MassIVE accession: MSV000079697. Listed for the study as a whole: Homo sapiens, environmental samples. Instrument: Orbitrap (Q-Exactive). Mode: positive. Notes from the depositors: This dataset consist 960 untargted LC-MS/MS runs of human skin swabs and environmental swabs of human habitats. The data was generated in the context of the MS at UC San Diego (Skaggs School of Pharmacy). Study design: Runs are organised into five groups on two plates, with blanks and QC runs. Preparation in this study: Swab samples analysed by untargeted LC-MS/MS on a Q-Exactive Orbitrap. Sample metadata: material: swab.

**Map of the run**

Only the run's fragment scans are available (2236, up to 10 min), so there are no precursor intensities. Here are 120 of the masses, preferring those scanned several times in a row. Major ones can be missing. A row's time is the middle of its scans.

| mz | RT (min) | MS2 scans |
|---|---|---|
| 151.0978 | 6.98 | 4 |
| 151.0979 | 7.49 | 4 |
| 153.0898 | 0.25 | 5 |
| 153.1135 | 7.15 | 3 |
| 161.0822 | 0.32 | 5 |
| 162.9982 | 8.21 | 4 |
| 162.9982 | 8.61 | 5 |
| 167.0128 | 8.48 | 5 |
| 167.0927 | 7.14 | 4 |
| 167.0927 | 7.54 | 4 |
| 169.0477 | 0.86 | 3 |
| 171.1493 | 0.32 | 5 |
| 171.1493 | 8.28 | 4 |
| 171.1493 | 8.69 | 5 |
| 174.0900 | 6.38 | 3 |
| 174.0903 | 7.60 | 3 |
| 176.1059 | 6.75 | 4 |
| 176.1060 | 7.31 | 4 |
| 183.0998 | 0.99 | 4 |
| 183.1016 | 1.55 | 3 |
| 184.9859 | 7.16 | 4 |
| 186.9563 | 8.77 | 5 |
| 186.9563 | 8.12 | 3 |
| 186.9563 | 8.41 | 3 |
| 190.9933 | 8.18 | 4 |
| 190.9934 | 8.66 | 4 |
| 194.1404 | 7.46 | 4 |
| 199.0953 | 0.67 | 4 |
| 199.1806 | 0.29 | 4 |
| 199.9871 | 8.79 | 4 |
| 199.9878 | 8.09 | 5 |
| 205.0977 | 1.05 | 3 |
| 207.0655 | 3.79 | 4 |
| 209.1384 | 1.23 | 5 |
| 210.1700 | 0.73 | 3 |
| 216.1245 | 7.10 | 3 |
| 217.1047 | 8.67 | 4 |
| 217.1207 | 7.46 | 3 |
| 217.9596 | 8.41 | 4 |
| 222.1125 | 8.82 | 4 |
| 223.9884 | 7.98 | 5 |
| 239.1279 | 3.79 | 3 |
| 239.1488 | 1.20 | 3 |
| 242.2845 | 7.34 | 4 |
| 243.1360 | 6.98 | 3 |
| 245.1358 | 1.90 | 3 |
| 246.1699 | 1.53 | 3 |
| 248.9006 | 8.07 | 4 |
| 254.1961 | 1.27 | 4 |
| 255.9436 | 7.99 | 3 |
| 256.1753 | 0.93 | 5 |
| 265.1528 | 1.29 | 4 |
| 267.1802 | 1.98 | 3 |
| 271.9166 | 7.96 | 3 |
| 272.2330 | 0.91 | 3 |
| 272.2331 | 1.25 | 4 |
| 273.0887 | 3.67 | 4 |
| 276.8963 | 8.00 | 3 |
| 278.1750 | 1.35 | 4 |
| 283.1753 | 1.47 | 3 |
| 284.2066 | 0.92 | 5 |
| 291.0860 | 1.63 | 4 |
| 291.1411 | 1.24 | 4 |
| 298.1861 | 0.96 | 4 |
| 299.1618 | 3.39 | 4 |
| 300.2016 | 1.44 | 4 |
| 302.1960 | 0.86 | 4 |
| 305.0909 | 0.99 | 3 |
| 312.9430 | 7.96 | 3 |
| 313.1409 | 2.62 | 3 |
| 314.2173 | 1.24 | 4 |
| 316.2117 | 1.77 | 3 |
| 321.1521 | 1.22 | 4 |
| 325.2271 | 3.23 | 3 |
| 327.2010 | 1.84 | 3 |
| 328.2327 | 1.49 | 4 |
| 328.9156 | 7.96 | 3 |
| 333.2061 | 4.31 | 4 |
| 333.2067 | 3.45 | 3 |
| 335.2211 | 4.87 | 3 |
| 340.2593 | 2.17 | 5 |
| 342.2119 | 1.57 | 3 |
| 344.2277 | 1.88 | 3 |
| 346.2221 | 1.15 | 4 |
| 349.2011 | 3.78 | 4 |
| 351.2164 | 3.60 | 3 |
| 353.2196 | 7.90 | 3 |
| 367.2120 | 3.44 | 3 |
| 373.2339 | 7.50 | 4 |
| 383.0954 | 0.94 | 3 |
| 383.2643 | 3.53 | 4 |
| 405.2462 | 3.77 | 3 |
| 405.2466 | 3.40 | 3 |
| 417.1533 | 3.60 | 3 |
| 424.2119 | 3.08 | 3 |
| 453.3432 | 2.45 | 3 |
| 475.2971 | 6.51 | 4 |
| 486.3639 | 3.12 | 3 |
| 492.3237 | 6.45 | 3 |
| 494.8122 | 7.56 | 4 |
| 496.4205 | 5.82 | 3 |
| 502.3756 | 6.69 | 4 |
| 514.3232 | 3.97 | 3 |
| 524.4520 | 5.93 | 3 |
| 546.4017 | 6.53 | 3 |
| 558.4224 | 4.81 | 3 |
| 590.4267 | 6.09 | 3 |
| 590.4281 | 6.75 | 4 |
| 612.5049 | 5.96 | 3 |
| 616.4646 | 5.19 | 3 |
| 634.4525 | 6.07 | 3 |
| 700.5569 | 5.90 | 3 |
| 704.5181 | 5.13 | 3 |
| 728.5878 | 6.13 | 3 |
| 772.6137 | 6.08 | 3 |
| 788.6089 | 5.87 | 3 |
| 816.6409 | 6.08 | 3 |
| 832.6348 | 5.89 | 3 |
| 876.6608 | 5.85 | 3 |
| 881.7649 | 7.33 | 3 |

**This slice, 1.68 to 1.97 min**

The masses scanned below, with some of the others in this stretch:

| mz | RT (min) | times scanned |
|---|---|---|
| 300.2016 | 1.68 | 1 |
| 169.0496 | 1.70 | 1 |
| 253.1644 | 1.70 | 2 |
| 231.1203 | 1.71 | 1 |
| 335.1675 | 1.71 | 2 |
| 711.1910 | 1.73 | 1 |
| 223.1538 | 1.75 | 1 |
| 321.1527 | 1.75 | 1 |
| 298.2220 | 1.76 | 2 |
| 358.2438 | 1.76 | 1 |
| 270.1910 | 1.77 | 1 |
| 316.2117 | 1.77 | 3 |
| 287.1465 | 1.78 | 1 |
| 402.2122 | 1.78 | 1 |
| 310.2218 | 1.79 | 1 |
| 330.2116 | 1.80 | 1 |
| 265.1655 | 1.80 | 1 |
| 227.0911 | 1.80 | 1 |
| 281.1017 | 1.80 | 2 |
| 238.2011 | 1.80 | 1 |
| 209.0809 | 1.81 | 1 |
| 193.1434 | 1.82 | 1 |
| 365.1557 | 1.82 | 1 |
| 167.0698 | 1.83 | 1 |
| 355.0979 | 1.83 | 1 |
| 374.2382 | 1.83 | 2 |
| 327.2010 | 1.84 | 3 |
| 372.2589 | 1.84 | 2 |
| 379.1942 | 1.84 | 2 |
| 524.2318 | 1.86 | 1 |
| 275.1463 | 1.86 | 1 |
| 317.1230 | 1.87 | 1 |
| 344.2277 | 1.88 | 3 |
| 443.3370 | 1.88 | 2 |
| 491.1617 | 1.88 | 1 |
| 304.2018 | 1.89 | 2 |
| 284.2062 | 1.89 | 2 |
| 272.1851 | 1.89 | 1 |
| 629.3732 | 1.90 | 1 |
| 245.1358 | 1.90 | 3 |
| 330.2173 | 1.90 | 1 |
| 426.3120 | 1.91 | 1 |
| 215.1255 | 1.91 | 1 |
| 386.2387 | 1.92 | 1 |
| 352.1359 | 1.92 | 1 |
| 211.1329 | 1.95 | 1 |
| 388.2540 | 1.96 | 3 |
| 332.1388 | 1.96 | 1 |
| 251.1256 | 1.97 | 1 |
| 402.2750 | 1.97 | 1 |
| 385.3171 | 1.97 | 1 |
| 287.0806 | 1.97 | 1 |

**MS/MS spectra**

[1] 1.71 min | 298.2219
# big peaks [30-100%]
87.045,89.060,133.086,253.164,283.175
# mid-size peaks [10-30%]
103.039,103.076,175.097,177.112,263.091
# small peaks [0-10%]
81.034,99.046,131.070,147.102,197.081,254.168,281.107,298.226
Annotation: Tentative composition C13H32NO6+.
Fragment ions:
- 81.034 = C5H5O+
- 87.045 = C4H7O2+
- 89.060 = C4H9O2+
- 103.039 = C4H7O3+
- 103.076 = C5H11O2+
- 131.070 = C6H11O3+
- 147.102 = C7H15O3+
- 253.164 = C11H25O6+ (C2H7N lost)
- 298.226 = C13H32NO6+ (precursor)

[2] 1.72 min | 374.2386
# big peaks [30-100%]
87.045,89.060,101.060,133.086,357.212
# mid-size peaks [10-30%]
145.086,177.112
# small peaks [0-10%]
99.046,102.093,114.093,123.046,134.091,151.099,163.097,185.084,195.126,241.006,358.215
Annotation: Ion C15H36NO9+, likely [M+NH4]+ of C15H32O9; structure open.
Fragment ions:
- 87.045 = C4H7O2+
- 89.060 = C4H9O2+
- 101.060 = C5H9O2+
- 145.086 = C7H13O3+
- 163.097 = C7H15O4+
- 177.112 = C8H17O4+
- 357.212 = C15H33O9+ (NH3 lost)
Structure candidates for C15H32O9 [M+NH4]+, most likely first:
- 10% 1,3-bis[2-[2-(2-hydroxyethoxy)ethoxy]ethoxy]propan-2-ol, OCCOCCOCCOCC(O)COCCOCCOCCO
- 5% OCCOCCOCCOCCOCC(O)COCCOCCO (in silico)
- 85% not listed

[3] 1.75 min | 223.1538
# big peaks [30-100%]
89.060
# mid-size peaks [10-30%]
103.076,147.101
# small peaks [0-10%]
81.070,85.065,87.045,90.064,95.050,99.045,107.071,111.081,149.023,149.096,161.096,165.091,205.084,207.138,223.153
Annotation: Ion C10H23O5+, likely [M+H]+ of C10H22O5; structure open. Class: Organooxygen compounds.
Fragment ions:
- 81.070 = C6H9+
- 85.065 = C5H9O+
- 87.045 = C4H7O2+
- 89.060 = C4H9O2+
- 95.050 = C6H7O+
- 99.045 = C5H7O2+
- 103.076 = C5H11O2+
- 107.071 = C4H11O3+
- 147.101 = C7H15O3+ (C3H8O2 lost)
- 223.153 = C10H23O5+ (precursor)
Structure candidates for C10H22O5 [M+H]+, most likely first:
- 16% CC(O)COC(C)COCCOCCO (in silico)
- 8% 2-[2-[2-(2-hydroxyethoxy)ethoxy]propoxy]propan-1-ol, CC(CO)OCC(C)OCCOCCO
- 3% CC(CO)OC(C)COCCOCCO (in silico)
- 73% not listed

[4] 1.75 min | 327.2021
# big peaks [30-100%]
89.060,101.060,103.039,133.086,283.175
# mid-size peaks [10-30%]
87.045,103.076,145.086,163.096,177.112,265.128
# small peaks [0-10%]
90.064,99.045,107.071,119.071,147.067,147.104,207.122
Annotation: Ion C14H31O8+, likely [M+H]+ of C14H30O8; structure open.
Fragment ions:
- 87.045 = C4H7O2+
- 89.060 = C4H9O2+
- 99.045 = C5H7O2+
- 101.060 = C5H9O2+
- 103.039 = C4H7O3+
- 103.076 = C5H11O2+
- 107.071 = C4H11O3+
- 119.071 = C5H11O3+
- 145.086 = C7H13O3+
- 163.096 = C7H15O4+
- 177.112 = C8H17O4+
- 207.122 = C9H19O5+
- 265.128 = C11H21O7+
- 283.175 = C12H27O7+ (C2H4O lost)

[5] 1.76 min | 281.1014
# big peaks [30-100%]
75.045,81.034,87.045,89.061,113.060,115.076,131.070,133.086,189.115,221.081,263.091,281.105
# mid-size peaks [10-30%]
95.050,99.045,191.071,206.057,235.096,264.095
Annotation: Ion C14H17O6+, likely [M+H]+ of C14H16O6; structure open.
Fragment ions:
- 81.034 = C5H5O+
- 87.045 = C4H7O2+
- 95.050 = C6H7O+
- 99.045 = C5H7O2+
- 113.060 = C6H9O2+
- 115.076 = C6H11O2+
- 131.070 = C6H11O3+
- 191.071 = C11H11O3+ (C3H6O3 lost)
- 206.057 = C11H10O4+•
- 221.081 = C12H13O4+ (C2H4O2 lost)
- 235.096 = C13H15O4+ (CH2O2 lost)
- 263.091 = C14H15O5+ (H2O lost)
- 281.105 = C14H17O6+ (precursor)

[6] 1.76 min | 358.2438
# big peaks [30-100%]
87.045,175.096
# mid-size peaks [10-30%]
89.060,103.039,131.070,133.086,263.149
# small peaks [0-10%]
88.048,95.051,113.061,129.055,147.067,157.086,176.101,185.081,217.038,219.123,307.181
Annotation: Fragments with one fitting formula: 131.070 C6H11O3+, 103.039 C4H7O3+, 89.060 C4H9O2+, 87.045 C4H7O2+. Often a marker: 89.060 (polyethylene glycol unit); isomers are possible.

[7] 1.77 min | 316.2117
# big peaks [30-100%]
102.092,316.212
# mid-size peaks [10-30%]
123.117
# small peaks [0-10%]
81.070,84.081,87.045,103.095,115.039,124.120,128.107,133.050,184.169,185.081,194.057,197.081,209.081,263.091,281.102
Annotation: Ion C16H30NO5+, likely [M+H]+ of C16H29NO5; structure open. Class: Fatty Acyls.
Fragment ions:
- 81.070 = C6H9+
- 102.092 = C5H12NO+
- 115.039 = C5H7O3+
- 123.117 = C9H15+
- 316.212 = C16H30NO5+ (precursor)
Structure candidates for C16H29NO5 [M+H]+, most likely first:
- 11% COC(=O)CCC(=O)OCCN1C(C)(C)CC(O)CC1(C)C
- 3% CC1(C)CC(OC(=O)CCCC(=O)O)CC(C)(C)N1CCO (in silico)
- 3% COC(=O)CCC(=O)OC1CC(C)(C)N(CCO)C(C)(C)C1 (in silico)
- 83% not listed

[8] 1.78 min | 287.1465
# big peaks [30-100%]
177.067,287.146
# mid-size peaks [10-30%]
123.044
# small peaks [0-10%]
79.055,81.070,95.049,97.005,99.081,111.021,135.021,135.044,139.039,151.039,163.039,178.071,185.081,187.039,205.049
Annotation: Tentative composition C12H24NaO6+. Another ion of the same compound would help confirm this.

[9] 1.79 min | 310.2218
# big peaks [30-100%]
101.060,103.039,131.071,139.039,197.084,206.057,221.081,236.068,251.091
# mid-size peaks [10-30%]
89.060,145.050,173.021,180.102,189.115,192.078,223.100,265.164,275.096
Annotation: Neutral losses: C2H7N to 265.164. Fragments with one fitting formula: 103.039 C4H7O3+, 101.060 C5H9O2+, 89.060 C4H9O2+. Often a marker: 89.060 (polyethylene glycol unit); isomers are possible.

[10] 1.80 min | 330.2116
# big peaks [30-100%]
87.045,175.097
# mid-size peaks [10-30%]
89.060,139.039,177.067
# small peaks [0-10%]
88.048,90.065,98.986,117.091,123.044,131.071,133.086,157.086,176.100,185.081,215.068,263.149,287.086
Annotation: Tentative composition C13H32NO8+. Another ion of the same compound would help confirm this.
Fragment ions:
- 87.045 = C4H7O2+
- 89.060 = C4H9O2+
- 117.091 = C6H13O2+
- 131.071 = C6H11O3+
- 139.039 = C7H7O3+
- 175.097 = C8H15O4+
- 263.149 = C12H23O6+

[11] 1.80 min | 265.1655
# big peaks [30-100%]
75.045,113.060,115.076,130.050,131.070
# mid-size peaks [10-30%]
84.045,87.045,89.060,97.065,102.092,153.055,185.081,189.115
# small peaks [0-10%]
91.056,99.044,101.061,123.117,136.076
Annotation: Fragments with one fitting formula: 136.076 C8H10NO+, 131.070 C6H11O3+, 115.076 C6H11O2+, 102.092 C5H12NO+, 89.060 C4H9O2+, 87.045 C4H7O2+, 84.045 C4H6NO+, 75.045 C3H7O2+.

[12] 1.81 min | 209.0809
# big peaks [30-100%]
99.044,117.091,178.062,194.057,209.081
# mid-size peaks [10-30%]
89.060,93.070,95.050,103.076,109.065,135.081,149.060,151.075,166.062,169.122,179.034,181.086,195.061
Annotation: Ion formula C11H13O4+; adduct and structure open.
Fragment ions:
- 89.060 = C4H9O2+
- 93.070 = C7H9+
- 95.050 = C6H7O+
- 99.044 = C5H7O2+
- 109.065 = C7H9O+
- 135.081 = C9H11O+ (C2H2O3 lost)
- 149.060 = C9H9O2+ (C2H4O2 lost)
- 151.075 = C9H11O2+ (C2H2O2 lost)
- 166.062 = C9H10O3+•
- 178.062 = C10H10O3+•
- 179.034 = C9H7O4+ (C2H6 lost)
- 181.086 = C10H13O3+ (CO lost)
- 194.057 = C10H10O4+•
- 209.081 = C11H13O4+ (precursor)

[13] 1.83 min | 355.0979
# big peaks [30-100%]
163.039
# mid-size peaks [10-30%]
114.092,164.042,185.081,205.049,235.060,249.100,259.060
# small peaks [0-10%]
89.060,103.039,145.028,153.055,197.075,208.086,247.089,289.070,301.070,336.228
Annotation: Fragments with one fitting formula: 153.055 C8H9O3+, 114.092 C6H12NO+, 103.039 C4H7O3+, 89.060 C4H9O2+.

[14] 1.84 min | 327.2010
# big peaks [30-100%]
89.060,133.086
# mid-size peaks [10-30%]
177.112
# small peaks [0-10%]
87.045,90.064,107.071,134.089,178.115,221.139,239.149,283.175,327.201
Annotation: Ion formula C14H31O8+; adduct and structure open.
Fragment ions:
- 89.060 = C4H9O2+
- 177.112 = C8H17O4+
- 327.201 = C14H31O8+ (precursor)

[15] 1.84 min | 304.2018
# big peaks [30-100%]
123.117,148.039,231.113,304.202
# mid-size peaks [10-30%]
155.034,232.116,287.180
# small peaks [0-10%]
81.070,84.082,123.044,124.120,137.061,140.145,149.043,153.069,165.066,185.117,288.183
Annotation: Ion C17H26N3O2+, likely [M+H]+ of C17H25N3O2; structure open.
Fragment ions:
- 81.070 = C6H9+
- 123.044 = C7H7O2+
- 123.117 = C9H15+
- 148.039 = C8H6NO2+
- 153.069 = C12H9+
- 165.066 = C8H9N2O2+
- 231.113 = C13H15N2O2+ (C4H11N lost)
- 304.202 = C17H26N3O2+ (precursor)
Structure candidates for C17H25N3O2 [M+H]+, most likely first:
- 15% CC1(C)CC(NC(=O)c2cccc(C(N)=O)c2)CC(C)(C)N1
- 13% CC1(C)CC(NC(=O)c2ccc(C(N)=O)cc2)CC(C)(C)N1 (in silico)
- 72% not listed

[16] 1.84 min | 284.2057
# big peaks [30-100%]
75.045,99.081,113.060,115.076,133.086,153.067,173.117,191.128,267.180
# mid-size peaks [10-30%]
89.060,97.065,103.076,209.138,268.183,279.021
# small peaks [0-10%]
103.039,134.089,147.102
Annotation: Ion C12H30NO6+, likely [M+NH4]+ of C12H26O6; structure open.
Fragment ions:
- 75.045 = C3H7O2+
- 89.060 = C4H9O2+
- 97.065 = C6H9O+
- 99.081 = C6H11O+
- 103.039 = C4H7O3+
- 103.076 = C5H11O2+
- 113.060 = C6H9O2+
- 115.076 = C6H11O2+
- 147.102 = C7H15O3+
- 173.117 = C9H17O3+
- 191.128 = C9H19O4+
- 209.138 = C9H21O5+ (C3H9NO lost)
- 267.180 = C12H27O6+ (NH3 lost)
Structure candidates for C12H26O6 [M+NH4]+, most likely first:
- 23% 3-[2,3-bis(3-hydroxypropoxy)propoxy]propan-1-ol, OCCCOCC(COCCCO)OCCCO
- 10% 1-[2,3-bis(2-hydroxypropoxy)propoxy]propan-2-ol, CC(O)COCC(COCC(C)O)OCC(C)O
- 67% not listed

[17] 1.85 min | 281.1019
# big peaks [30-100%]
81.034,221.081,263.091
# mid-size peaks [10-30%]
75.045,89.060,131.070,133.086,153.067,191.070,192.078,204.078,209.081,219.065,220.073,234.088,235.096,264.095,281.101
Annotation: Ion formula C14H17O6+; adduct and structure open.
Fragment ions:
- 75.045 = C3H7O2+
- 81.034 = C5H5O+
- 89.060 = C4H9O2+
- 131.070 = C6H11O3+
- 191.070 = C11H11O3+ (C3H6O3 lost)
- 192.078 = C11H12O3+•
- 204.078 = C12H12O3+•
- 209.081 = C11H13O4+ (C3H4O2 lost)
- 219.065 = C12H11O4+ (C2H6O2 lost)
- 220.073 = C12H12O4+•
- 221.081 = C12H13O4+ (C2H4O2 lost)
- 234.088 = C13H14O4+•
- 235.096 = C13H15O4+ (CH2O2 lost)
- 263.091 = C14H15O5+ (H2O lost)
- 281.101 = C14H17O6+ (precursor)

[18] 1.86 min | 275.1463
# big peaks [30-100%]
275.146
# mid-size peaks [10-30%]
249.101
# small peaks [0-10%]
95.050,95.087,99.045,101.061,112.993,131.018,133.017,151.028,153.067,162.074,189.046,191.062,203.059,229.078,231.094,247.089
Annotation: Tentative composition C11H24NaO6+. Another ion of the same compound would help confirm this.

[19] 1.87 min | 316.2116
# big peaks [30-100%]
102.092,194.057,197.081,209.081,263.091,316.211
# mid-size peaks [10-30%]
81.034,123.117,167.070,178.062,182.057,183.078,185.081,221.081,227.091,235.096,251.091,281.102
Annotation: Tentative composition C16H30NO5+. A better scan would help confirm this. Some main peaks are unassigned, so the spectrum may be mixed.

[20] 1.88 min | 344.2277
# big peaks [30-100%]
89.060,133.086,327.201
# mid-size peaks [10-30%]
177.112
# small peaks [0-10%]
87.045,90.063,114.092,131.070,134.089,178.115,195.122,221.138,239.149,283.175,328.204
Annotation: Comes out with scan 4, and together they fit one molecule, C14H30O8, as [M+H]+ there and [M+NH4]+ here. Best structure, with high confidence: heptaethylene glycol, OCCOCCOCCOCCOCCOCCOCCO (C14H30O8, [M+NH4]+). Class: Organooxygen compounds.
Fragment ions:
- 89.060 = C4H9O2+
- 177.112 = C8H17O4+
- 327.201 = C14H31O8+ (NH3 lost)
Structure candidates for C14H30O8 [M+NH4]+, most likely first:
- 96% heptaethylene glycol, OCCOCCOCCOCCOCCOCCOCCO
- 4% not listed

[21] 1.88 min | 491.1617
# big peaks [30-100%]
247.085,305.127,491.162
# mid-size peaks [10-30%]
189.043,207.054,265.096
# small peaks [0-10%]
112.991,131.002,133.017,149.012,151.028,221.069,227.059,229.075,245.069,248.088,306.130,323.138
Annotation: Likely metal adduct ion.

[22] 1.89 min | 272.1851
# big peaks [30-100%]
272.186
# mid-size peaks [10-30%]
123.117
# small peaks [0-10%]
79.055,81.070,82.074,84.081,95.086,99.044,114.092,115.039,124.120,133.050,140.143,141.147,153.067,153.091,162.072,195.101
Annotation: [M+H]+ of C14H25NO4; a weak lead is COC(=O)CCC(=O)OC1CC(C)(C)NC(C)(C)C1 or something close to it.
Fragment ions:
- 81.070 = C6H9+
- 84.081 = C5H10N+
- 95.086 = C7H11+
- 114.092 = C6H12NO+
- 115.039 = C5H7O3+
- 123.117 = C9H15+
- 133.050 = C5H9O4+
- 140.143 = C9H18N+
- 272.186 = C14H26NO4+ (precursor)
Structure candidates for C14H25NO4 [M+H]+, most likely first:
- 27% COC(=O)CCC(=O)OC1CC(C)(C)NC(C)(C)C1
- 27% CC1(C)CC(OC(=O)CCCC(=O)O)CC(C)(C)N1
- 46% not listed

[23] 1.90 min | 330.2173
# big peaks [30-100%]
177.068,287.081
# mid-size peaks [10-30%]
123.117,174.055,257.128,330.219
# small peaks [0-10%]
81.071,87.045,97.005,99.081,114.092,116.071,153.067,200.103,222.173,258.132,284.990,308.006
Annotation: Fragments with one fitting formula: 123.117 C9H15+, 81.071 C6H9+.

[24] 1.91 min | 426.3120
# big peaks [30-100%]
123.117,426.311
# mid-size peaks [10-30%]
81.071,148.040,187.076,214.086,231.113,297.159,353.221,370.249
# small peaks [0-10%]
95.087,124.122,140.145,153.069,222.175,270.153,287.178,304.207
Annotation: Ion formula C26H40N3O2+; adduct and structure open.
Fragment ions:
- 81.071 = C6H9+
- 95.087 = C7H11+
- 123.117 = C9H15+
- 148.040 = C8H6NO2+
- 187.076 = C12H11O2+
- 214.086 = C13H12NO2+
- 231.113 = C13H15N2O2+
- 297.159 = C18H21N2O2+
- 353.221 = C22H29N2O2+ (C4H11N lost)
- 370.249 = C22H32N3O2+ (C4H8 lost)
- 426.311 = C26H40N3O2+ (precursor)

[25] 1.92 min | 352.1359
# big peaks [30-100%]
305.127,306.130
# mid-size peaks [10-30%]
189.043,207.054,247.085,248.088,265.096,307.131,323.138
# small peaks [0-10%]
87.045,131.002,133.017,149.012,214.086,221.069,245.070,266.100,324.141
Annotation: Reads as iron adduct ion (FeC12H30N3O3S+).

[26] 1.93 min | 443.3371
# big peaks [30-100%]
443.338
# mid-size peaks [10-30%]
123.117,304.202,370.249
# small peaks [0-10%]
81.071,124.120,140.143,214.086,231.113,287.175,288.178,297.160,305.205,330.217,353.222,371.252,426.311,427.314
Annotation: Likely CC1(C)CC(NC(=O)c2cccc(C(=O)NC3CC(C)(C)NC(C)(C)C3)c2)CC(C)(C)N1 or a close isomer (C26H42N4O2, [M+H]+).
Fragment ions:
- 81.071 = C6H9+
- 123.117 = C9H15+
- 140.143 = C9H18N+
- 214.086 = C13H12NO2+
- 231.113 = C13H15N2O2+
- 287.175 = C17H23N2O2+
- 304.202 = C17H26N3O2+
- 330.217 = C19H28N3O2+
- 370.249 = C22H32N3O2+ (C4H11N lost)
- 426.311 = C26H40N3O2+ (NH3 lost)
- 443.338 = C26H43N4O2+ (precursor)
Structure candidates for C26H42N4O2 [M+H]+, most likely first:
- 36% CC1(C)CC(NC(=O)c2cccc(C(=O)NC3CC(C)(C)NC(C)(C)C3)c2)CC(C)(C)N1
- 25% CC1(C)CC(NC(=O)c2ccc(C(=O)NC3CC(C)(C)NC(C)(C)C3)cc2)CC(C)(C)N1
- 39% not listed

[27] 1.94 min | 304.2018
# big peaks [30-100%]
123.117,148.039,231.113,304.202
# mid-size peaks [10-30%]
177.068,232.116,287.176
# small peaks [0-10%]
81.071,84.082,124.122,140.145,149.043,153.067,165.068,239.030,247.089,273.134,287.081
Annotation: Ion C17H26N3O2+, likely [M+H]+ of C17H25N3O2; structure open.
Fragment ions:
- 81.071 = C6H9+
- 123.117 = C9H15+
- 148.039 = C8H6NO2+
- 231.113 = C13H15N2O2+ (C4H11N lost)
- 287.176 = C17H23N2O2+ (NH3 lost)
- 304.202 = C17H26N3O2+ (precursor)
Structure candidates for C17H25N3O2 [M+H]+, most likely first:
- 15% CC1(C)CC(NC(=O)c2cccc(C(N)=O)c2)CC(C)(C)N1
- 13% CC1(C)CC(NC(=O)c2ccc(C(N)=O)cc2)CC(C)(C)N1 (in silico)
- 72% not listed

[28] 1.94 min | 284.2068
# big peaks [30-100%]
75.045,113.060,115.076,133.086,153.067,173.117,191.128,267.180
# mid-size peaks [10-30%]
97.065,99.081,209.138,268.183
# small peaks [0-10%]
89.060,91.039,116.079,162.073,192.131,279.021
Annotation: Ion C12H30NO6+, likely [M+NH4]+ of C12H26O6; structure open.
Fragment ions:
- 75.045 = C3H7O2+
- 89.060 = C4H9O2+
- 91.039 = C3H7O3+
- 97.065 = C6H9O+
- 99.081 = C6H11O+
- 113.060 = C6H9O2+
- 115.076 = C6H11O2+
- 173.117 = C9H17O3+
- 191.128 = C9H19O4+
- 209.138 = C9H21O5+ (C3H9NO lost)
- 267.180 = C12H27O6+ (NH3 lost)
Structure candidates for C12H26O6 [M+NH4]+, most likely first:
- 23% 3-[2,3-bis(3-hydroxypropoxy)propoxy]propan-1-ol, OCCCOCC(COCCCO)OCCCO
- 10% 1-[2,3-bis(2-hydroxypropoxy)propoxy]propan-2-ol, CC(O)COCC(COCC(C)O)OCC(C)O
- 67% not listed

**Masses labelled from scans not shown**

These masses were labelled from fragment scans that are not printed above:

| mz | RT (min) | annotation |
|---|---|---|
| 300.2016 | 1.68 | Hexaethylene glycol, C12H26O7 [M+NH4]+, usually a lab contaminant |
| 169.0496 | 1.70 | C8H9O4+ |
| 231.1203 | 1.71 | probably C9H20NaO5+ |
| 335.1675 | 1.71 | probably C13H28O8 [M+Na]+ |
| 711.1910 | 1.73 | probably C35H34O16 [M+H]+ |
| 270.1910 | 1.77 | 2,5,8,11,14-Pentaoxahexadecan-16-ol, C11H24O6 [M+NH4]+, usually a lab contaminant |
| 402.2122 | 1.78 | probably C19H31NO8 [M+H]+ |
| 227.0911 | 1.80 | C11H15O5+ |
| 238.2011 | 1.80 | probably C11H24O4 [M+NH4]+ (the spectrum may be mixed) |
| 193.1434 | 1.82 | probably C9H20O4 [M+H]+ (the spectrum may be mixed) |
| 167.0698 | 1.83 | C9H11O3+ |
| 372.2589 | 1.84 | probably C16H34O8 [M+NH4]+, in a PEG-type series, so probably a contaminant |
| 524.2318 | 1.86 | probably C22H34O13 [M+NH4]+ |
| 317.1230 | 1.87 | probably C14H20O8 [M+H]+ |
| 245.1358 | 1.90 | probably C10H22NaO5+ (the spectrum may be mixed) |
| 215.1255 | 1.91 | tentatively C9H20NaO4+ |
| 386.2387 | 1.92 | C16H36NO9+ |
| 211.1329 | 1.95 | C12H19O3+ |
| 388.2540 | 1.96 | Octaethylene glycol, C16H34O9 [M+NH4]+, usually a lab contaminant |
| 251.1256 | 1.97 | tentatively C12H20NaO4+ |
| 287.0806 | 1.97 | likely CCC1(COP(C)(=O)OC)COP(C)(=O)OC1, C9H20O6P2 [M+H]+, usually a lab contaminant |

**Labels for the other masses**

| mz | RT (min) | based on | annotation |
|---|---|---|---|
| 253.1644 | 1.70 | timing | probably [M+H]+ of the molecule that gives 270.1910 (2,5,8,11,14-Pentaoxahexadecan-16-ol), usually a lab contaminant |
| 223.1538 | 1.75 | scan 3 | probably C10H22O5 [M+H]+ |
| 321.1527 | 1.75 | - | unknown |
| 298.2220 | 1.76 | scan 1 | tentatively C13H32NO6+ |
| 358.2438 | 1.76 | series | probably a PEG-type polymer or detergent, one of a series 44.026 Da apart in neutral mass |
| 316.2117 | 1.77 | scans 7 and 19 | probably C16H29NO5 [M+H]+ |
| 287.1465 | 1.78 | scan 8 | tentatively C12H24NaO6+ |
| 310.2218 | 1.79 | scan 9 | unknown |
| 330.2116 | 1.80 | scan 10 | tentatively C13H32NO8+ |
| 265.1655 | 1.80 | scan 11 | unknown |
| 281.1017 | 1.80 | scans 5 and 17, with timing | probably [M+H-2H2O]+ of the molecule that gives 317.1230 (C14H20O8) |
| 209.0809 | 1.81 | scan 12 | C11H13O4+ |
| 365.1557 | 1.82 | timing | probably [M+K]+ of the molecule that gives 344.2277 (heptaethylene glycol), usually a lab contaminant |
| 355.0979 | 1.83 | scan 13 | unknown |
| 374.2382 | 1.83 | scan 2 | probably C15H32O9 [M+NH4]+ |
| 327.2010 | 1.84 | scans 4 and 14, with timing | probably [M+H]+ of the molecule that gives 344.2277 (heptaethylene glycol), usually a lab contaminant |
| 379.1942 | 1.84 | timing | probably [M+Na]+ of the molecule that gives 374.2382 (C15H32O9) |
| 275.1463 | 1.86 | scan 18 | tentatively C11H24NaO6+ |
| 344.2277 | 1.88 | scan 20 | heptaethylene glycol, C14H30O8 [M+NH4]+, usually a lab contaminant |
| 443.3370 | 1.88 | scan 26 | likely CC1(C)CC(NC(=O)c2cccc(C(=O)NC3CC(C)(C)NC(C)(C)C3)c2)CC(C)(C)N1 or an isomer, C26H42N4O2 [M+H]+, usually a lab contaminant |
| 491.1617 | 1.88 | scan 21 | probably a metal adduct ion |
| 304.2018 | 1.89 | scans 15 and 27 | probably C17H25N3O2 [M+H]+ |
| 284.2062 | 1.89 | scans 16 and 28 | probably C12H26O6 [M+NH4]+, in a PEG-type series, so probably a contaminant |
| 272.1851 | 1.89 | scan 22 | tentatively COC(=O)CCC(=O)OC1CC(C)(C)NC(C)(C)C1 or an isomer, C14H25NO4 [M+H]+, usually a lab contaminant |
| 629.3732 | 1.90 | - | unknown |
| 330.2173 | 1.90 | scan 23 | unknown |
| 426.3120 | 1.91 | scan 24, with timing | probably [M+H-NH3]+ of the molecule that gives 443.3370 (C26H42N4O2), usually a lab contaminant |
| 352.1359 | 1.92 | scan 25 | probably an iron adduct ion |
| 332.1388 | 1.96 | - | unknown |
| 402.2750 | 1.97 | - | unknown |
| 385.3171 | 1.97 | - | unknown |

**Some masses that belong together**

- At 1.77 min, 2 masses probably come from one molecule, 2,5,8,11,14-Pentaoxahexadecan-16-ol (C11H24O6), usually a lab contaminant: 270.1910 [M+NH4]+ and 253.1644 [M+H]+.
- At 1.83 min, 2 masses probably come from one molecule, C15H32O9: 374.2382 [M+NH4]+ and 379.1942 [M+Na]+.
- At 1.87 min, 2 masses probably come from one molecule, C14H20O8: 317.1230 [M+H]+ and 281.1017 [M+H-2H2O]+.
- At 1.88 min, 3 masses probably come from one molecule, heptaethylene glycol (C14H30O8), usually a lab contaminant: 344.2277 [M+NH4]+, 327.2010 [M+H]+ and 365.1557 [M+K]+.
- At 1.88 min, 2 masses probably come from one molecule, likely CC1(C)CC(NC(=O)c2cccc(C(=O)NC3CC(C)(C)NC(C)(C)C3)c2)CC(C)(C)N1 or an isomer (C26H42N4O2), usually a lab contaminant: 443.3370 [M+H]+ and 426.3120 [M+H-NH3]+.